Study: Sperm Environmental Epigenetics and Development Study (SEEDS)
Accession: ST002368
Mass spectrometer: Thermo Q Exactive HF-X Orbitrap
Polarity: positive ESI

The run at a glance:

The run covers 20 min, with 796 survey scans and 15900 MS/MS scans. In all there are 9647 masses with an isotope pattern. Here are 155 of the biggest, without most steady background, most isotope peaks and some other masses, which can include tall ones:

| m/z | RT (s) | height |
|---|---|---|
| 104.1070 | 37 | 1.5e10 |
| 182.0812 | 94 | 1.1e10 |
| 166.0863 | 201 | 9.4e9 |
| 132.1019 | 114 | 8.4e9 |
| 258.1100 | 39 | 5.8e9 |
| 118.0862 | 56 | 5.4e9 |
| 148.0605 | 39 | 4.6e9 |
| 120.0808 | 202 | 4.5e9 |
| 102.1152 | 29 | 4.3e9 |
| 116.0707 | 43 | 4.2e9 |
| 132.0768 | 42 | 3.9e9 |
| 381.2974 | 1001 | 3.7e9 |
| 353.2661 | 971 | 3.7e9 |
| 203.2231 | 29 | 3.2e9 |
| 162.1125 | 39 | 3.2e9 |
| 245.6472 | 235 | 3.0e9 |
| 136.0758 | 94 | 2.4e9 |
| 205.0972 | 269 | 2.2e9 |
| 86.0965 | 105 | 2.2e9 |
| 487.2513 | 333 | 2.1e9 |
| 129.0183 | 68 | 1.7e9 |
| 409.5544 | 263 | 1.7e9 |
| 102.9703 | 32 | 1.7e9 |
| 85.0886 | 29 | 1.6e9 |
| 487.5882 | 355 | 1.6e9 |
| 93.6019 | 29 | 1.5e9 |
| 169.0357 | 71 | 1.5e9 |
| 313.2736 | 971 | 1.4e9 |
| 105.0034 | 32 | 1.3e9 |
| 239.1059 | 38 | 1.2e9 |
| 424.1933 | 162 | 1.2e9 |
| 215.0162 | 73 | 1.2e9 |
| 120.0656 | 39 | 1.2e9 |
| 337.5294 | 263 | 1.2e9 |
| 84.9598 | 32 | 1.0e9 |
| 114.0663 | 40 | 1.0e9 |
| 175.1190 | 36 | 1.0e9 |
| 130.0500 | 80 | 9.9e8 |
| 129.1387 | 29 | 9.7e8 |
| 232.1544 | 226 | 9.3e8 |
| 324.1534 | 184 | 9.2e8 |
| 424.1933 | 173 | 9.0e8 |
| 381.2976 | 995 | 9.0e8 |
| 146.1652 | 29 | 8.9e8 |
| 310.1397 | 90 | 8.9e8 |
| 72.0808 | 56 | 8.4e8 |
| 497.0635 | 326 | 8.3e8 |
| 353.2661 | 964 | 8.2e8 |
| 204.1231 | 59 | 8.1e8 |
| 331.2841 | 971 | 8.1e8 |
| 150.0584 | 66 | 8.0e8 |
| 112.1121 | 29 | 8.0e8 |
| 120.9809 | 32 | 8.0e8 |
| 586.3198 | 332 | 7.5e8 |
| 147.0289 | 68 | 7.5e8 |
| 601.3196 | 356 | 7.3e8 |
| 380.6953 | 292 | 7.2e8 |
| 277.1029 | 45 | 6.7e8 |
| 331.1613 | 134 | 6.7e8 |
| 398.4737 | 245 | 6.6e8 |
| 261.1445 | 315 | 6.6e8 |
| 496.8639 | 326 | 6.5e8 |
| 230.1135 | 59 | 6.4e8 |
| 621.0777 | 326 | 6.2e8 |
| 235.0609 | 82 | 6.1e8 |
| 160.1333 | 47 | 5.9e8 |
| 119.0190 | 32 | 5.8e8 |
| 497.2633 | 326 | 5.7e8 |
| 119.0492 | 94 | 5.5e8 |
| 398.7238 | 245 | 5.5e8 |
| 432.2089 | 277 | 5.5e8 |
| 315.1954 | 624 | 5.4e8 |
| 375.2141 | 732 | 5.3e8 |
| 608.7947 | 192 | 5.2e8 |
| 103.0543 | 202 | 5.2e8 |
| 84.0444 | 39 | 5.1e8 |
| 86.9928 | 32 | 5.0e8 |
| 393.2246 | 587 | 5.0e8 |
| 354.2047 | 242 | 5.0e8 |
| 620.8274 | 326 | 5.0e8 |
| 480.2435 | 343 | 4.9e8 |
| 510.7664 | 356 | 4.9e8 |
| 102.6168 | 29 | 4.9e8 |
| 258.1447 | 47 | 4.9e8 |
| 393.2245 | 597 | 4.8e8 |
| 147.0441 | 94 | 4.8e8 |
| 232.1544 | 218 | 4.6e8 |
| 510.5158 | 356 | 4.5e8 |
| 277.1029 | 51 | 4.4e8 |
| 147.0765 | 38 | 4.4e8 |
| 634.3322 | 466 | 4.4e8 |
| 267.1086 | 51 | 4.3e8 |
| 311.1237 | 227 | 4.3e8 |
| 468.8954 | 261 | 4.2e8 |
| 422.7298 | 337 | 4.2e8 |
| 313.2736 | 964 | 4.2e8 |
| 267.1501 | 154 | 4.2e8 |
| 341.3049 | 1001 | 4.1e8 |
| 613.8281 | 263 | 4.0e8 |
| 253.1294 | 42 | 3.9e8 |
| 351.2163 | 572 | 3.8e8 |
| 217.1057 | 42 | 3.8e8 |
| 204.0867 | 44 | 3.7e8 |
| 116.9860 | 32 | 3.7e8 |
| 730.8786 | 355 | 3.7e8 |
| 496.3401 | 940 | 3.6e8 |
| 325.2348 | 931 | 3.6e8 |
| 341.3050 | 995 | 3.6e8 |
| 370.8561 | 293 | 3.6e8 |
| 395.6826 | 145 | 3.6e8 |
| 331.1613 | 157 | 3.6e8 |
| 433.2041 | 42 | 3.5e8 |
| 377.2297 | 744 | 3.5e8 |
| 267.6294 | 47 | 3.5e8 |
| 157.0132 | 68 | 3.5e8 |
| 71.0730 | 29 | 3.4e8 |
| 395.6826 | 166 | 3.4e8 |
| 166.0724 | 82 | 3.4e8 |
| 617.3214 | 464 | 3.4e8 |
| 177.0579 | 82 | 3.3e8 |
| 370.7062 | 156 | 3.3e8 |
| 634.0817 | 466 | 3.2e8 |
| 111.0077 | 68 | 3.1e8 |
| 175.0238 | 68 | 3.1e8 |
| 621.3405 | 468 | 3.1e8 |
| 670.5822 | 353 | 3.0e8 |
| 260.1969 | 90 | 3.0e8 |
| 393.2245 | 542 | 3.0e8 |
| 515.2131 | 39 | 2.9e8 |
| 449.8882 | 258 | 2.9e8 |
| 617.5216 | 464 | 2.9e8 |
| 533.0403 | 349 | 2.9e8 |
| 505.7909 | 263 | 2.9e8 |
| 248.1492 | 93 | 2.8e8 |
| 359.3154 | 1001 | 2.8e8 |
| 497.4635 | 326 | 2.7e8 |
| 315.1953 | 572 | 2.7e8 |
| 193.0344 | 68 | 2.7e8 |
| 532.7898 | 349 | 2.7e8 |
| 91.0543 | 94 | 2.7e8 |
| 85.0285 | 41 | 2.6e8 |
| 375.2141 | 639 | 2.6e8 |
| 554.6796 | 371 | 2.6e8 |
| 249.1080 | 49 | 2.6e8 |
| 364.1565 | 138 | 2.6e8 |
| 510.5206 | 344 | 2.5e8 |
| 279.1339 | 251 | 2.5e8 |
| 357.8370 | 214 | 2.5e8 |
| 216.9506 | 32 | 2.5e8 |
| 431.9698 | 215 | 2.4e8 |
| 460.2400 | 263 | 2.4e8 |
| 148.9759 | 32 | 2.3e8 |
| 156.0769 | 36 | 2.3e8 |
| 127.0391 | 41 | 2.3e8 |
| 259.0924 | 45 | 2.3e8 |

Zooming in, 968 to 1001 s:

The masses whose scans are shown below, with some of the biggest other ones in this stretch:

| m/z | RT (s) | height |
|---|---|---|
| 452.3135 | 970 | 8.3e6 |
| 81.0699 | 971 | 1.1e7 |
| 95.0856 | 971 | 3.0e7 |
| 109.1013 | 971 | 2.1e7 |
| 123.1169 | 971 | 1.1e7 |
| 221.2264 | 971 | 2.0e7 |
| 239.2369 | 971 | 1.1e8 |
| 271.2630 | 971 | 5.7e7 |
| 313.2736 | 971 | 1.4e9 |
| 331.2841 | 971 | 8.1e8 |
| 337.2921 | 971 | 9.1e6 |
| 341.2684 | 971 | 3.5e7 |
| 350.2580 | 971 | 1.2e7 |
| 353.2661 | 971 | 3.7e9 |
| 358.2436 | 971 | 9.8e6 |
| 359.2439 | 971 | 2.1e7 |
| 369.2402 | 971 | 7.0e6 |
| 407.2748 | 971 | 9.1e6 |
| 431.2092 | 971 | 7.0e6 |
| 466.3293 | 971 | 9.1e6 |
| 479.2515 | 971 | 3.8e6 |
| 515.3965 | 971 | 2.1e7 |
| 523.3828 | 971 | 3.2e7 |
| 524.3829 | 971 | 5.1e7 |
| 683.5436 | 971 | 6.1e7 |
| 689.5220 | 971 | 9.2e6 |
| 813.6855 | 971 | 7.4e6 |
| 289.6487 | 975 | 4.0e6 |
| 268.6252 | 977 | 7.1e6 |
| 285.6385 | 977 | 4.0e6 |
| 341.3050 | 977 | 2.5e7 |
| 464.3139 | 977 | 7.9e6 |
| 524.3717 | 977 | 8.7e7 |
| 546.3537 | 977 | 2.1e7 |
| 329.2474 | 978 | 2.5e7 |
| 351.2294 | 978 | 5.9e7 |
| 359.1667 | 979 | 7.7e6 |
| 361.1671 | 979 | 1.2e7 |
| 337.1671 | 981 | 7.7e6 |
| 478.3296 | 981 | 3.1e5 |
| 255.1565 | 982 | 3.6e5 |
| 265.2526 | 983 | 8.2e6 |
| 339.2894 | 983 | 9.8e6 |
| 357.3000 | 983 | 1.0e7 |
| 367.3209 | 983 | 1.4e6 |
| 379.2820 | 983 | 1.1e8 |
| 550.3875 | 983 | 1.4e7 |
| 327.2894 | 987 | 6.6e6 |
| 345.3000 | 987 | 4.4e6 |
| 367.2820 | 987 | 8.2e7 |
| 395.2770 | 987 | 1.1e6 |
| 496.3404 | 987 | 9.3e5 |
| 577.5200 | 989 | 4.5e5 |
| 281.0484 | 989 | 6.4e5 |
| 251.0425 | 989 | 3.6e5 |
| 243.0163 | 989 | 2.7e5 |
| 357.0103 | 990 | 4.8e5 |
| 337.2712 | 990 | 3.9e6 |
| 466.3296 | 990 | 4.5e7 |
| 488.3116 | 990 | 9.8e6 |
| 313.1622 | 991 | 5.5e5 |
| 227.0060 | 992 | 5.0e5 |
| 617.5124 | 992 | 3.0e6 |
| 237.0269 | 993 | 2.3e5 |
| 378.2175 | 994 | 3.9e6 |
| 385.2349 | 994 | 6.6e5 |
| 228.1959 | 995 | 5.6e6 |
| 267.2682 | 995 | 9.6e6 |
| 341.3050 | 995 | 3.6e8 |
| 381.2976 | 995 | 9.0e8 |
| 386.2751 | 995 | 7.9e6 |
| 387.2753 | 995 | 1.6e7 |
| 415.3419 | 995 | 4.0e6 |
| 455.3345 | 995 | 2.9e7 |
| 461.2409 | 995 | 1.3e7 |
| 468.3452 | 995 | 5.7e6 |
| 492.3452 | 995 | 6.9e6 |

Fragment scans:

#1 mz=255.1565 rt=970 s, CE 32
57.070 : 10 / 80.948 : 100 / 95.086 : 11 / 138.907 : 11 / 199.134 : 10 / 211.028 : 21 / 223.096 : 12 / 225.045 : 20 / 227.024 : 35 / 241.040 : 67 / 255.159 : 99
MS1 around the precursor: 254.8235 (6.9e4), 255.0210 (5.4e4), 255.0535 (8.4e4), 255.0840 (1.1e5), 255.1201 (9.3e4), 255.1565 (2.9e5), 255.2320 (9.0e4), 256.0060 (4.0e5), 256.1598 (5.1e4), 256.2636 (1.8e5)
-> Low-mass fragments fit 57.070 C4H9+. The spectrum may be mixed.

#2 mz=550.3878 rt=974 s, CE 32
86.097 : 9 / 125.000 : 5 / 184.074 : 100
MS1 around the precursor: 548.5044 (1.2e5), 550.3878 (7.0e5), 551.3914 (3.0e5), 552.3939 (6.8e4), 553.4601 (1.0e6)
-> Lipid LPC 20:1 (C28H56NO7P, [M+H]+); chains and positions are not fixed. Estimated probability 0.98.
Peak assignments:
  184.074 C5H15NO4P+
  125.000 C2H6O4P+
  86.097 C5H12N+

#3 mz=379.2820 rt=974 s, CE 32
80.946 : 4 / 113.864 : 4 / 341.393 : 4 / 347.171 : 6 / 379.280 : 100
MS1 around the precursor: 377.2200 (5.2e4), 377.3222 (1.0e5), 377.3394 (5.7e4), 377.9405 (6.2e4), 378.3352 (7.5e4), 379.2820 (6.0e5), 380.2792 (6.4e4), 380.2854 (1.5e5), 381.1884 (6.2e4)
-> Ion formula C21H40NaO4+; adduct and structure open. Another ion of the same compound would help confirm this.

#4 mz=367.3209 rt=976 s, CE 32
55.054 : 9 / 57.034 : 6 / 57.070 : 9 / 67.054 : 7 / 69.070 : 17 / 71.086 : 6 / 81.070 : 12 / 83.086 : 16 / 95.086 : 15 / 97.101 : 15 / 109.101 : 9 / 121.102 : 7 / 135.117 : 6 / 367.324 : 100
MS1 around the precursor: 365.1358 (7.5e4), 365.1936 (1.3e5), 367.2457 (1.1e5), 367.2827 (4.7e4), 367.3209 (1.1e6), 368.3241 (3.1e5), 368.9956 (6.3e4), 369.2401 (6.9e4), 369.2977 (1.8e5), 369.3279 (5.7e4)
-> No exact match. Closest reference: MG 16:1 ([M+H-H2O]+ 311.2581), shifted by +56.0626 (+C4H8). That gives C23H43O3+. Reads as C4H8 more (longer chain).
Peak assignments:
  367.324 C23H43O3+ precursor
  135.117 C10H15+
  121.102 C9H13+
  109.101 C8H13+
  97.101 C7H13+
  95.086 C7H11+
  83.086 C6H11+
  81.070 C6H9+
  71.086 C5H11+
  69.070 C5H9+
  67.054 C5H7+
  57.070 C4H9+
  57.034 C3H5O+
  55.054 C4H7+

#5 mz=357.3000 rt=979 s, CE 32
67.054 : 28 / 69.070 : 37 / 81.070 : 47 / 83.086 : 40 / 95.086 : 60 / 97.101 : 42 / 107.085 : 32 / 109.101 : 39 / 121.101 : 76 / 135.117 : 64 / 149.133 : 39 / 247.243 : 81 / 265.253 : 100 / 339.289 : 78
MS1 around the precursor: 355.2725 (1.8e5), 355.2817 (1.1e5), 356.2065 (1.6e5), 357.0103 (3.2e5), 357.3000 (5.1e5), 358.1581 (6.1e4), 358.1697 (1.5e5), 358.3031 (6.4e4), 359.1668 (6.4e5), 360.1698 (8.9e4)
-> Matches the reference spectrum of MG 18:1: C21H40O4, ion [M+H]+. Belongs to monoacylglycerol.
Peak assignments:
  339.289 C21H39O3+ (H2O lost)
  265.253 C18H33O+ (C3H8O3 lost)
  247.243 C18H31+
  149.133 C11H17+
  135.117 C10H15+
  121.101 C9H13+
  109.101 C8H13+
  107.085 C8H11+
  97.101 C7H13+
  95.086 C7H11+
  83.086 C6H11+
  81.070 C6H9+
  69.070 C5H9+
  67.054 C5H7+

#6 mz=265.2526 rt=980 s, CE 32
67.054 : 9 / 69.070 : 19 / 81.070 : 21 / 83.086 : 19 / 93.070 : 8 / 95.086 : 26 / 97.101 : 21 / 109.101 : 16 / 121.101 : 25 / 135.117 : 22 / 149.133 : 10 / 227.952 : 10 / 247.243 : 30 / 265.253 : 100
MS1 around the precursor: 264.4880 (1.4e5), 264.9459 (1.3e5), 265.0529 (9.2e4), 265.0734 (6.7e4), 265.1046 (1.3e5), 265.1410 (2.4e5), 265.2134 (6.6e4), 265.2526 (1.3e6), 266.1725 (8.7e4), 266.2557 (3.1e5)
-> Ion formula C18H33O+; adduct and structure open. Estimated probability 1.00. Likely class: Fatty Acyls.
Peak assignments:
  265.253 C18H33O+ precursor
  247.243 C18H31+ (H2O lost)
  149.133 C11H17+
  135.117 C10H15+
  121.101 C9H13+
  109.101 C8H13+
  97.101 C7H13+
  95.086 C7H11+
  93.070 C7H9+
  83.086 C6H11+
  81.070 C6H9+
  69.070 C5H9+
  67.054 C5H7+

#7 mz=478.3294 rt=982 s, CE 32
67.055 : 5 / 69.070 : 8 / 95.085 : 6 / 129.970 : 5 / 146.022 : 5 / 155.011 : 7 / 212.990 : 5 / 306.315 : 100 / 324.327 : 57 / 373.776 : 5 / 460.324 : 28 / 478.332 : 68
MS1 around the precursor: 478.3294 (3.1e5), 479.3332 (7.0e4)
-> Probably LPE O-19:2, C24H48NO6P, as [M+H]+. Estimated probability 0.89.
Peak assignments:
  478.332 C24H49NO6P+ precursor
  324.327 C21H42NO+
  306.315 C21H40N+
  155.011 C3H8O5P+
  146.022 CH9NO5P+
  95.085 C7H11+
  69.070 C5H9+
  67.055 C5H7+

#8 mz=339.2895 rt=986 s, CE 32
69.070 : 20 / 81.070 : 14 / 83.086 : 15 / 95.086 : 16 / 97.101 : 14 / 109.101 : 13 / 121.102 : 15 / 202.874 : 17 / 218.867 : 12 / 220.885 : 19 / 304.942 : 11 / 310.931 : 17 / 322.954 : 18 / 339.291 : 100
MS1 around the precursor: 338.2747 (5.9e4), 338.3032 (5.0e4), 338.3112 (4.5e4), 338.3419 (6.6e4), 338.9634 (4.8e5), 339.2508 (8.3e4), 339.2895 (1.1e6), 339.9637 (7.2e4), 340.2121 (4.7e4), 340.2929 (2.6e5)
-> Appears at about the same time as scan 5, and together they fit one molecule, C21H40O4, as [M+H]+ there and [M+H-H2O]+ here. The ion is then C21H39O3+.
Peak assignments:
  339.291 C21H39O3+ precursor
  121.102 C9H13+
  109.101 C8H13+
  97.101 C7H13+
  95.086 C7H11+
  83.086 C6H11+
  81.070 C6H9+
  69.070 C5H9+

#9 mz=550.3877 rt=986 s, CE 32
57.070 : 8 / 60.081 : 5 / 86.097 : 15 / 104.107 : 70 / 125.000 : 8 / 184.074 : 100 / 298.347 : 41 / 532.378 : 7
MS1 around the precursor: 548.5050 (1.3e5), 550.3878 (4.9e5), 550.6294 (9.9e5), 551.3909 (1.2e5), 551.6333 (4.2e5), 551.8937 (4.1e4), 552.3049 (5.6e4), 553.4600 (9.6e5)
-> Ion formula C28H57NO7P+; adduct and structure open. Estimated probability 1.00. Likely class: Glycerophospholipids.
Peak assignments:
  532.378 C28H55NO6P+ (H2O lost)
  298.347 C20H44N+
  184.074 C5H15NO4P+
  125.000 C2H6O4P+
  104.107 C5H14NO+
  86.097 C5H12N+
  60.081 C3H10N+
  57.070 C4H9+

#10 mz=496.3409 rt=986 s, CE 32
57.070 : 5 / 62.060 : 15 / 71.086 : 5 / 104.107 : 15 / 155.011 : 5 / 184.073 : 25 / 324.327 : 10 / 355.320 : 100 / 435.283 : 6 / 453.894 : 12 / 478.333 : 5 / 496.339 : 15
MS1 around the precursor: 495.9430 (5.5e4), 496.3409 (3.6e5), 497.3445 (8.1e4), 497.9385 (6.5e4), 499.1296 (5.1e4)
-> Ion formula C24H51NO7P+; adduct and structure open. Estimated probability 1.00. Likely class: Glycerophospholipids.
Peak assignments:
  496.339 C24H51NO7P+ precursor
  355.320 C22H43O3+
  324.327 C21H42NO+
  184.073 C5H15NO4P+
  155.011 C3H8O5P+
  104.107 C5H14NO+
  71.086 C5H11+
  62.060 C2H8NO+
  57.070 C4H9+

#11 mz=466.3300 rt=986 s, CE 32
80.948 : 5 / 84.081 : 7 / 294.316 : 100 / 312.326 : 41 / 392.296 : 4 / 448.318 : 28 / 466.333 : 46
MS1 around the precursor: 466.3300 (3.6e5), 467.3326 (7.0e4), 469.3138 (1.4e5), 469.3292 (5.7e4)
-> C23H49NO6P+; most likely C23H48NO6P as [M+H]+. No structure assigned. Estimated probability 0.97. Likely class: Glycerophospholipids.
Peak assignments:
  466.333 C23H49NO6P+ precursor
  448.318 C23H47NO5P+ (H2O lost)
  312.326 C20H42NO+
  294.316 C20H40N+
  84.081 C5H10N+

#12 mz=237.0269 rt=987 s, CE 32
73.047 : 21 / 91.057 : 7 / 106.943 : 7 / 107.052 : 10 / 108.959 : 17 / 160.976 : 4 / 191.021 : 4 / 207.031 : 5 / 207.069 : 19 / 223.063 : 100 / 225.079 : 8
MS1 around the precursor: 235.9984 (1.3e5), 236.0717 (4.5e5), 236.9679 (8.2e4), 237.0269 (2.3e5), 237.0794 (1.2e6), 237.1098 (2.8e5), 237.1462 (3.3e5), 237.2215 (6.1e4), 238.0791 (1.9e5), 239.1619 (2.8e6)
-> Reads as siloxane background ion. Estimated probability 0.95. The spectrum may be mixed.

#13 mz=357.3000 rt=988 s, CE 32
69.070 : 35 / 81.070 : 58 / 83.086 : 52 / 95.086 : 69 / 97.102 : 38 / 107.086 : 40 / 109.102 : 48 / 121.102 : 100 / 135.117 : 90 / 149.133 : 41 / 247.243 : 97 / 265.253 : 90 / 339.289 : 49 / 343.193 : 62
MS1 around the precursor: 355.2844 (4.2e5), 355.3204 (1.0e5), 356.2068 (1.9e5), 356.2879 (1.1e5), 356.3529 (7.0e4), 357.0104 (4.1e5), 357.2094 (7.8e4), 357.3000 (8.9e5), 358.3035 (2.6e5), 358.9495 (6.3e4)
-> Level 3: C21H40O4 | [M+H]+ | MG 18:1 or isomer. Compound class: monoacylglycerol.
Peak assignments:
  339.289 C21H39O3+ (H2O lost)
  265.253 C18H33O+ (C3H8O3 lost)
  247.243 C18H31+
  149.133 C11H17+
  135.117 C10H15+
  121.102 C9H13+
  109.102 C8H13+
  107.086 C8H11+
  97.102 C7H13+
  95.086 C7H11+
  83.086 C6H11+
  81.070 C6H9+
  69.070 C5H9+

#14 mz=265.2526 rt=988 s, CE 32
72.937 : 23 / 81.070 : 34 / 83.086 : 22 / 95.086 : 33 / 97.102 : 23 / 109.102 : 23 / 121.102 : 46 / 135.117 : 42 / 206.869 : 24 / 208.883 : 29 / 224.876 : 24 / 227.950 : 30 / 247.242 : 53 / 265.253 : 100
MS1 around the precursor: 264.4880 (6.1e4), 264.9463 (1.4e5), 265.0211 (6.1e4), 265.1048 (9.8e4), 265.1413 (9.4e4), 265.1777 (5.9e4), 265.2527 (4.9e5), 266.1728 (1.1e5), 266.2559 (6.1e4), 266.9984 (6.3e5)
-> Ion formula C18H33O+; adduct and structure open. Estimated probability 1.00.
Peak assignments:
  265.253 C18H33O+ precursor
  247.242 C18H31+ (H2O lost)
  135.117 C10H15+
  121.102 C9H13+
  109.102 C8H13+
  97.102 C7H13+
  95.086 C7H11+
  83.086 C6H11+
  81.070 C6H9+

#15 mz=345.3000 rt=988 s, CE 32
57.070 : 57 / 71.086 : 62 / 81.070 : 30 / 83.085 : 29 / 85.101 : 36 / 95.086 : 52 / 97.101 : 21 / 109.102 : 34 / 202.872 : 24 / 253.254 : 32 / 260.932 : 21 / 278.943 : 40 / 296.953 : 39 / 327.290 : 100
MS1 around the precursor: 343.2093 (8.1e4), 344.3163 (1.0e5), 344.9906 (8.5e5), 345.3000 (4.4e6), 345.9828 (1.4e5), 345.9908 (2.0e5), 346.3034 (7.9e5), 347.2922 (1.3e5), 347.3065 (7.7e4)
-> Probably MG 17:0, C20H40O4, as [M+H]+. Estimated probability 0.75.
Peak assignments:
  327.290 C20H39O3+ (H2O lost)
  253.254 C17H33O+ (C3H8O3 lost)
  109.102 C8H13+
  97.101 C7H13+
  95.086 C7H11+
  85.101 C6H13+
  83.085 C6H11+
  81.070 C6H9+
  71.086 C5H11+
  57.070 C4H9+

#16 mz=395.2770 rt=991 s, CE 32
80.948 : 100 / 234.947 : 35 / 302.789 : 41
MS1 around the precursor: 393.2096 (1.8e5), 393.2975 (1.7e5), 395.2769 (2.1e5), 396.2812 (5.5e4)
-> Tentative composition C21H40NaO5+. Another ion of the same compound would help confirm this.

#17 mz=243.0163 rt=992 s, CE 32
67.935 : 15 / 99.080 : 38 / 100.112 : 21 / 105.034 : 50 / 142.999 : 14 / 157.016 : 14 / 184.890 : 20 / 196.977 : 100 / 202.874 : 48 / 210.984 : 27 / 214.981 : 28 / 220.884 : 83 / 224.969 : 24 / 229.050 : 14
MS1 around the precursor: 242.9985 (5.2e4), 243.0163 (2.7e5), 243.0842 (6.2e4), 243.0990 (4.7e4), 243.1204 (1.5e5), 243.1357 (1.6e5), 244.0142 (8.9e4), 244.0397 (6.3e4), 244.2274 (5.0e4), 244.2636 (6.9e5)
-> Reads as inorganic or metal-containing ion. Estimated probability 0.80. The spectrum may be mixed.

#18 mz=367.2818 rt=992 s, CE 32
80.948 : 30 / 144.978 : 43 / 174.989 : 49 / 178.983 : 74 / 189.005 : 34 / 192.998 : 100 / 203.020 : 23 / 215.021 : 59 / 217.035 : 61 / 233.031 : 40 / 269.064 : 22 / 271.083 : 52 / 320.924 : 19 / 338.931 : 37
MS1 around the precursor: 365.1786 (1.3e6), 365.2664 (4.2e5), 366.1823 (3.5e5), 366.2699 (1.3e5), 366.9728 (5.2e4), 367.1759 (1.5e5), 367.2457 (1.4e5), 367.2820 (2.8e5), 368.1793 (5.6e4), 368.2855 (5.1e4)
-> Appears at about the same time as scan 15, and together they fit one molecule, C20H40O4, as [M+H]+ there and [M+Na]+ here. The ion is then C20H40NaO4+.

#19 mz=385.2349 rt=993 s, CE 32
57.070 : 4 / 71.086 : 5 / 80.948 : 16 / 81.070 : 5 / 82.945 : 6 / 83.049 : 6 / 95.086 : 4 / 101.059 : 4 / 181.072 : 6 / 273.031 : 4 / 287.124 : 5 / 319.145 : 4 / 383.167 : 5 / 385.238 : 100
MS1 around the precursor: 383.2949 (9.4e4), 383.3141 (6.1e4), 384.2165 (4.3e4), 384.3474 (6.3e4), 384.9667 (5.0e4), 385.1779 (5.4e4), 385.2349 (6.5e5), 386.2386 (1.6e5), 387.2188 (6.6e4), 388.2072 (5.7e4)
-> Low-mass fragments fit 95.086 C7H11+, 83.049 C5H7O+, 81.070 C6H9+, 71.086 C5H11+, 57.070 C4H9+.

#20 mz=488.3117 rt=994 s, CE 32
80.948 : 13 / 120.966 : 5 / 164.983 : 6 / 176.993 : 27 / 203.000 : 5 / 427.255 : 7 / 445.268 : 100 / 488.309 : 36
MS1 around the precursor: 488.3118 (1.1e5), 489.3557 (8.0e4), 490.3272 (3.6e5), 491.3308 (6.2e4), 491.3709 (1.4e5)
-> Appears at about the same time as scan 11, and together they fit one molecule, C23H48NO6P, as [M+H]+ there and [M+Na]+ here. Lipid LPE O-18:1 (C23H48NO6P, [M+Na]+); chains and positions are not fixed. Another ion of the same compound would help confirm this. Estimated probability 0.90.
Peak assignments:
  488.309 C23H48NNaO6P+ precursor
  445.268 C21H43NaO6P+ (C2H5N lost)
  176.993 C3H7NaO5P+

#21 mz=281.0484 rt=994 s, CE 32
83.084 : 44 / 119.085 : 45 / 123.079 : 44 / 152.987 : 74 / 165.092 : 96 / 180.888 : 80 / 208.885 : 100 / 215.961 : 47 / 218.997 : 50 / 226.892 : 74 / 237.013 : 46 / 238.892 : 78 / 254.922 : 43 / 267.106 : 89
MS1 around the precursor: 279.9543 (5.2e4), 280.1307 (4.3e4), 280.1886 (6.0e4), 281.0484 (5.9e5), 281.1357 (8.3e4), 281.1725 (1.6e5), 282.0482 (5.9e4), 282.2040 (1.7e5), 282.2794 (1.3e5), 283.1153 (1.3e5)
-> Reads as inorganic or metal-containing ion. A better scan would help confirm this. Estimated probability 0.78.

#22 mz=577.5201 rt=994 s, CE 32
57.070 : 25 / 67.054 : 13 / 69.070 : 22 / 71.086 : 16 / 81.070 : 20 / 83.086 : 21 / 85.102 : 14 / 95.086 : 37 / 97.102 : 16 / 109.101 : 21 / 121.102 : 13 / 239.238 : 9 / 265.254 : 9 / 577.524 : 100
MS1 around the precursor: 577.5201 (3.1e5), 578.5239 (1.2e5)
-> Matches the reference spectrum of DG 34:1: C37H70O5, ion [M+H-H2O]+.
Peak assignments:
  577.524 C37H69O4+ precursor
  239.238 C16H31O+
  121.102 C9H13+
  109.101 C8H13+
  97.102 C7H13+
  95.086 C7H11+
  85.102 C6H13+
  83.086 C6H11+
  81.070 C6H9+
  71.086 C5H11+
  69.070 C5H9+
  67.054 C5H7+
  57.070 C4H9+

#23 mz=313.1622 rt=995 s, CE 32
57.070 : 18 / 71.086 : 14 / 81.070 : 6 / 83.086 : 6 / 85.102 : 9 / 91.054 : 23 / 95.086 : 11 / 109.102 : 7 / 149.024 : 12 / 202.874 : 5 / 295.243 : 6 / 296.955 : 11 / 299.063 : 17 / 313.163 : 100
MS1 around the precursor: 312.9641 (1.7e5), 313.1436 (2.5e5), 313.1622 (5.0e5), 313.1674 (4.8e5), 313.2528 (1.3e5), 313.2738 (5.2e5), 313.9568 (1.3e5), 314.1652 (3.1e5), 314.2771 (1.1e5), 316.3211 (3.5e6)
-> Low-mass fragments fit 109.102 C8H13+, 95.086 C7H11+, 91.054 C7H7+, 85.102 C6H13+, 83.086 C6H11+, 81.070 C6H9+, 71.086 C5H11+, 57.070 C4H9+. Often a marker: 91.054 (benzyl or tropylium); isomers are possible. The spectrum may be mixed.

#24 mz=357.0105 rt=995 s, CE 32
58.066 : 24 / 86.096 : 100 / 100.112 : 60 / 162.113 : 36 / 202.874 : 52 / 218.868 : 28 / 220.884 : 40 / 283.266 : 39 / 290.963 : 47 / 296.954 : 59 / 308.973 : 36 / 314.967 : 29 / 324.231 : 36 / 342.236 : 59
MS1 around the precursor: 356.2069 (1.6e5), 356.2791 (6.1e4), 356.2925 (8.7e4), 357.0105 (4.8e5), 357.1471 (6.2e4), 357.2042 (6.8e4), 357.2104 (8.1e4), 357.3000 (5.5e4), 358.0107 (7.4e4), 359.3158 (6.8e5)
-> Reads as inorganic or metal-containing ion. A better scan would help confirm this. Estimated probability 0.78.

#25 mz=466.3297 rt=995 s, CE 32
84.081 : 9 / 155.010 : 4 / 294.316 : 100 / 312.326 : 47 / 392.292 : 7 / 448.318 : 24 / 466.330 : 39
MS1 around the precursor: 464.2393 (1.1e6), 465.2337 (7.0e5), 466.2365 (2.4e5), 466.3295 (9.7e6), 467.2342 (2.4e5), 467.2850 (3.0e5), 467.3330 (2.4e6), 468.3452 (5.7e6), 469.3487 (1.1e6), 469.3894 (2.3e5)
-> Appears at about the same time as scan 20, and together they fit one molecule, C23H48NO6P, as [M+Na]+ there and [M+H]+ here. That would make the ion C23H49NO6P+.
Peak assignments:
  466.330 C23H49NO6P+ precursor
  448.318 C23H47NO5P+ (H2O lost)
  392.292 C20H43NO4P+ (C3H6O2 lost)
  312.326 C20H42NO+
  294.316 C20H40N+
  155.010 C3H8O5P+
  84.081 C5H10N+

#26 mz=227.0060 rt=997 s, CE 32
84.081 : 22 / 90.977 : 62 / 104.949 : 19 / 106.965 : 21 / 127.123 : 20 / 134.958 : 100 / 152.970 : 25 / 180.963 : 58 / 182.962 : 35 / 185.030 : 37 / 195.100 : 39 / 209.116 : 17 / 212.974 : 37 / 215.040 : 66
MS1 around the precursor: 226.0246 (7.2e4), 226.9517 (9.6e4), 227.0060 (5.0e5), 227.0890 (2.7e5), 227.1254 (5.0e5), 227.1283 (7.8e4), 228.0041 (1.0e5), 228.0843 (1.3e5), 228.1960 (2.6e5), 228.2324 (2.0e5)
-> Probably not a sample metabolite as such: nickel adduct ion, NiC6H12NO3Na+. Estimated probability 0.52. The spectrum may be mixed.

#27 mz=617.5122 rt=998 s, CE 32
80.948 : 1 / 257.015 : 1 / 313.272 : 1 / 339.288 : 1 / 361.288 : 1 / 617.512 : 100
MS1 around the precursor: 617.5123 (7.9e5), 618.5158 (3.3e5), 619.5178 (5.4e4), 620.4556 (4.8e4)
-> Tentative composition C37H70NaO5+.

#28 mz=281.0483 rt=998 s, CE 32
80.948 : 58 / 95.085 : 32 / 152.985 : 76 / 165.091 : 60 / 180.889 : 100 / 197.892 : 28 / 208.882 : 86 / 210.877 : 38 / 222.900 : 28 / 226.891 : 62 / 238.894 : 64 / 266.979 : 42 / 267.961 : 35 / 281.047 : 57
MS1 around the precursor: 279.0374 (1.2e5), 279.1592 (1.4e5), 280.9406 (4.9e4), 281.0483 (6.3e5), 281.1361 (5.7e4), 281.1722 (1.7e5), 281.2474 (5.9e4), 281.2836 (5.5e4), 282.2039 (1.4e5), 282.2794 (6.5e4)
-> Reads as inorganic or metal-containing ion. Estimated probability 0.80.

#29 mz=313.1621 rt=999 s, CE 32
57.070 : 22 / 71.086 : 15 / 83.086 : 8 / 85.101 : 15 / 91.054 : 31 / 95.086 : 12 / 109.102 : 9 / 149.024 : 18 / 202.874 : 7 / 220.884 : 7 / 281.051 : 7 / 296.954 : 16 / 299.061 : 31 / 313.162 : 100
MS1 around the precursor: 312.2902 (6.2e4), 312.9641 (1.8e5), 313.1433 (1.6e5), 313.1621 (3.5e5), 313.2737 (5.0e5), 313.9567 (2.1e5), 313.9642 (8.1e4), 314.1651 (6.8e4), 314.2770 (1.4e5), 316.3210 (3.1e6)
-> Low-mass fragments fit 109.102 C8H13+, 95.086 C7H11+, 91.054 C7H7+, 85.101 C6H13+, 83.086 C6H11+, 71.086 C5H11+, 57.070 C4H9+. Often a marker: 91.054 (benzyl or tropylium); isomers are possible. The spectrum may be mixed.

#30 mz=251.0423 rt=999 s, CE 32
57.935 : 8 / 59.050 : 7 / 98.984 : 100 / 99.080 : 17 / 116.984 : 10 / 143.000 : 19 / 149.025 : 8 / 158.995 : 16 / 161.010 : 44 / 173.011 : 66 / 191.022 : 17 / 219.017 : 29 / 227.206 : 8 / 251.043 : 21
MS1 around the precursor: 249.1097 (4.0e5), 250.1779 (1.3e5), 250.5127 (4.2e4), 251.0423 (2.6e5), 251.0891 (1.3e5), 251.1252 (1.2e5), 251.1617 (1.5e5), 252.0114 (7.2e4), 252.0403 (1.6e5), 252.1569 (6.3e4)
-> Reads as metal adduct ion. Estimated probability 0.53. The spectrum may be mixed.

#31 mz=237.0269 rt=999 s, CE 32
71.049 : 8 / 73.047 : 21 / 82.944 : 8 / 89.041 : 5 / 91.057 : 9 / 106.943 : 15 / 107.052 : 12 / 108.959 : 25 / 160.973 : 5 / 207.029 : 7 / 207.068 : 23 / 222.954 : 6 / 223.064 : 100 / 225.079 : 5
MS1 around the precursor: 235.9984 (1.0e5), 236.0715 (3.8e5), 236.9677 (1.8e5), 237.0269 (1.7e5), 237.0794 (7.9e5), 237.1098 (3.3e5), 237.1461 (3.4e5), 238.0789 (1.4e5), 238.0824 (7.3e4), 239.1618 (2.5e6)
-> Reads as siloxane background ion. Estimated probability 0.95. The spectrum may be mixed.

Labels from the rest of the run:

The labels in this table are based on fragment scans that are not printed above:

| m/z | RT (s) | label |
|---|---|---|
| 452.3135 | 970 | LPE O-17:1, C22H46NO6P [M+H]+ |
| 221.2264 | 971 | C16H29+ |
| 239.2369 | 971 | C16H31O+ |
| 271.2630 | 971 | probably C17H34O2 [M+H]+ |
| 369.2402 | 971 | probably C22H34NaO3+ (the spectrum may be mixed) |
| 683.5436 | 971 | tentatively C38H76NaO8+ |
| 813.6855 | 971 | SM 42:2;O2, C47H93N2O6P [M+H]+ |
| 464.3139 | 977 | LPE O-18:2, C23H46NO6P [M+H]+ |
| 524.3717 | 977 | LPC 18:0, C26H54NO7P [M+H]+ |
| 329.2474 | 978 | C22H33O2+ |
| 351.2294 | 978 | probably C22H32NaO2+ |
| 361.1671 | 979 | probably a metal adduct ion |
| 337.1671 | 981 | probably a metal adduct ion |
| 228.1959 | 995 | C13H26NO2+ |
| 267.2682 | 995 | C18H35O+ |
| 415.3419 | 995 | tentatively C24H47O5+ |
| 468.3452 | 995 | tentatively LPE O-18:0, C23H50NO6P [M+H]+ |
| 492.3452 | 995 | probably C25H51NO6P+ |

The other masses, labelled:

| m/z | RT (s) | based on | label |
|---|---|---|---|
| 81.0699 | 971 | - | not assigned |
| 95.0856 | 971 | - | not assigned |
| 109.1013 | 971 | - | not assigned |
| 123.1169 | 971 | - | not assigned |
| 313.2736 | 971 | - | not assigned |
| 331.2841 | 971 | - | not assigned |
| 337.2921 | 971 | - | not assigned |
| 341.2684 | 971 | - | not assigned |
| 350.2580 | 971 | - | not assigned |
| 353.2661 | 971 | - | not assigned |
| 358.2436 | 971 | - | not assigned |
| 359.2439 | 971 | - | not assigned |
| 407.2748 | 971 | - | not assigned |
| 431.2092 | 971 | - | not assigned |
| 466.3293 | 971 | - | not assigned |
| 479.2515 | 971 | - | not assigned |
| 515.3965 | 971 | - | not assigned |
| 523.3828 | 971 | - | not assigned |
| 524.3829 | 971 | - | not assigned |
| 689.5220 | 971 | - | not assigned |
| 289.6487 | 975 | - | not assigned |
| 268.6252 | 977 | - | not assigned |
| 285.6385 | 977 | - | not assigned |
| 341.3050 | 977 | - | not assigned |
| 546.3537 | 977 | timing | probably [M+Na]+ of the molecule that gives 524.3717 (LPC 18:0) |
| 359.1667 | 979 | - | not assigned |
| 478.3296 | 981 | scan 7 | likely LPE O-19:2, C24H48NO6P [M+H]+ |
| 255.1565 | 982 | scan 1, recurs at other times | not assigned (perhaps background, or a peak's tail) |
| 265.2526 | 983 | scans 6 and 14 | C18H33O+ |
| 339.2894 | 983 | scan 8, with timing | probably [M+H-H2O]+ of the molecule that gives 357.3000 (putatively MG 18:1) |
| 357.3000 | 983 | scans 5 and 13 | putatively MG 18:1, C21H40O4 [M+H]+ |
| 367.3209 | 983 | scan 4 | C23H43O3+ |
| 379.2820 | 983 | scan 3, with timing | probably [M+Na]+ of the molecule that gives 357.3000 (putatively MG 18:1) |
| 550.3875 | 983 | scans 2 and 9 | LPC 20:1, C28H56NO7P [M+H]+ |
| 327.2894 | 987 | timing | probably [M+H-H2O]+ of the molecule that gives 345.3000 (likely MG 17:0) |
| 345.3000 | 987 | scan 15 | likely MG 17:0, C20H40O4 [M+H]+ |
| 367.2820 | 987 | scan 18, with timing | probably [M+Na]+ of the molecule that gives 345.3000 (likely MG 17:0) |
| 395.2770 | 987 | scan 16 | tentatively C21H40NaO5+ |
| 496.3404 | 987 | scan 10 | C24H51NO7P+ |
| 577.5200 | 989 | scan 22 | putatively DG 34:1, C37H70O5 [M+H-H2O]+ |
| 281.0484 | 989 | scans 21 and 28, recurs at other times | probably an inorganic or metal-containing ion (perhaps background, or a peak's tail) |
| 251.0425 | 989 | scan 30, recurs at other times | probably a metal adduct ion (perhaps background, or a peak's tail) |
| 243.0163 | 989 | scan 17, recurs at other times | probably an inorganic or metal-containing ion (perhaps background, or a peak's tail) |
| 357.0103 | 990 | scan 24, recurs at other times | probably an inorganic or metal-containing ion (perhaps background, or a peak's tail) |
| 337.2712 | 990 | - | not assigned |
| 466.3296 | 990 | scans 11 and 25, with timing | probably [M+H]+ of the molecule that gives 488.3116 (likely LPE O-18:1) |
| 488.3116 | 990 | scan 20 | likely LPE O-18:1, C23H48NO6P [M+Na]+ |
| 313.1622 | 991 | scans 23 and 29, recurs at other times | not assigned (perhaps background, or a peak's tail) |
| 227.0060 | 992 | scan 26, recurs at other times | probably a nickel adduct ion (perhaps background, or a peak's tail) |
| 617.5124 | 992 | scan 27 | tentatively C37H70NaO5+ |
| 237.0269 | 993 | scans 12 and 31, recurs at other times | probably a siloxane background ion (perhaps background, or a peak's tail) |
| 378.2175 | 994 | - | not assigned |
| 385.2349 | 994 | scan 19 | not assigned |
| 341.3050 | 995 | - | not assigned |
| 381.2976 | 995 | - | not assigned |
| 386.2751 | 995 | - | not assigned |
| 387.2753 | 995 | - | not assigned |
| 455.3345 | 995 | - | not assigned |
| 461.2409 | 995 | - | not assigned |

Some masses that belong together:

- At 977 s, 2 masses probably come from one molecule, LPC 18:0 (C26H54NO7P): 524.3717 [M+H]+ and 546.3537 [M+Na]+.
- At 983 s, 3 masses probably come from one molecule, putatively MG 18:1 (C21H40O4): 357.3000 [M+H]+, 379.2820 [M+Na]+ and 339.2894 [M+H-H2O]+.
- At 987 s, 3 masses probably come from one molecule, likely MG 17:0 (C20H40O4): 345.3000 [M+H]+, 367.2820 [M+Na]+ and 327.2894 [M+H-H2O]+.
- At 990 s, 2 masses probably come from one molecule, likely LPE O-18:1 (C23H48NO6P): 488.3116 [M+Na]+ and 466.3296 [M+H]+.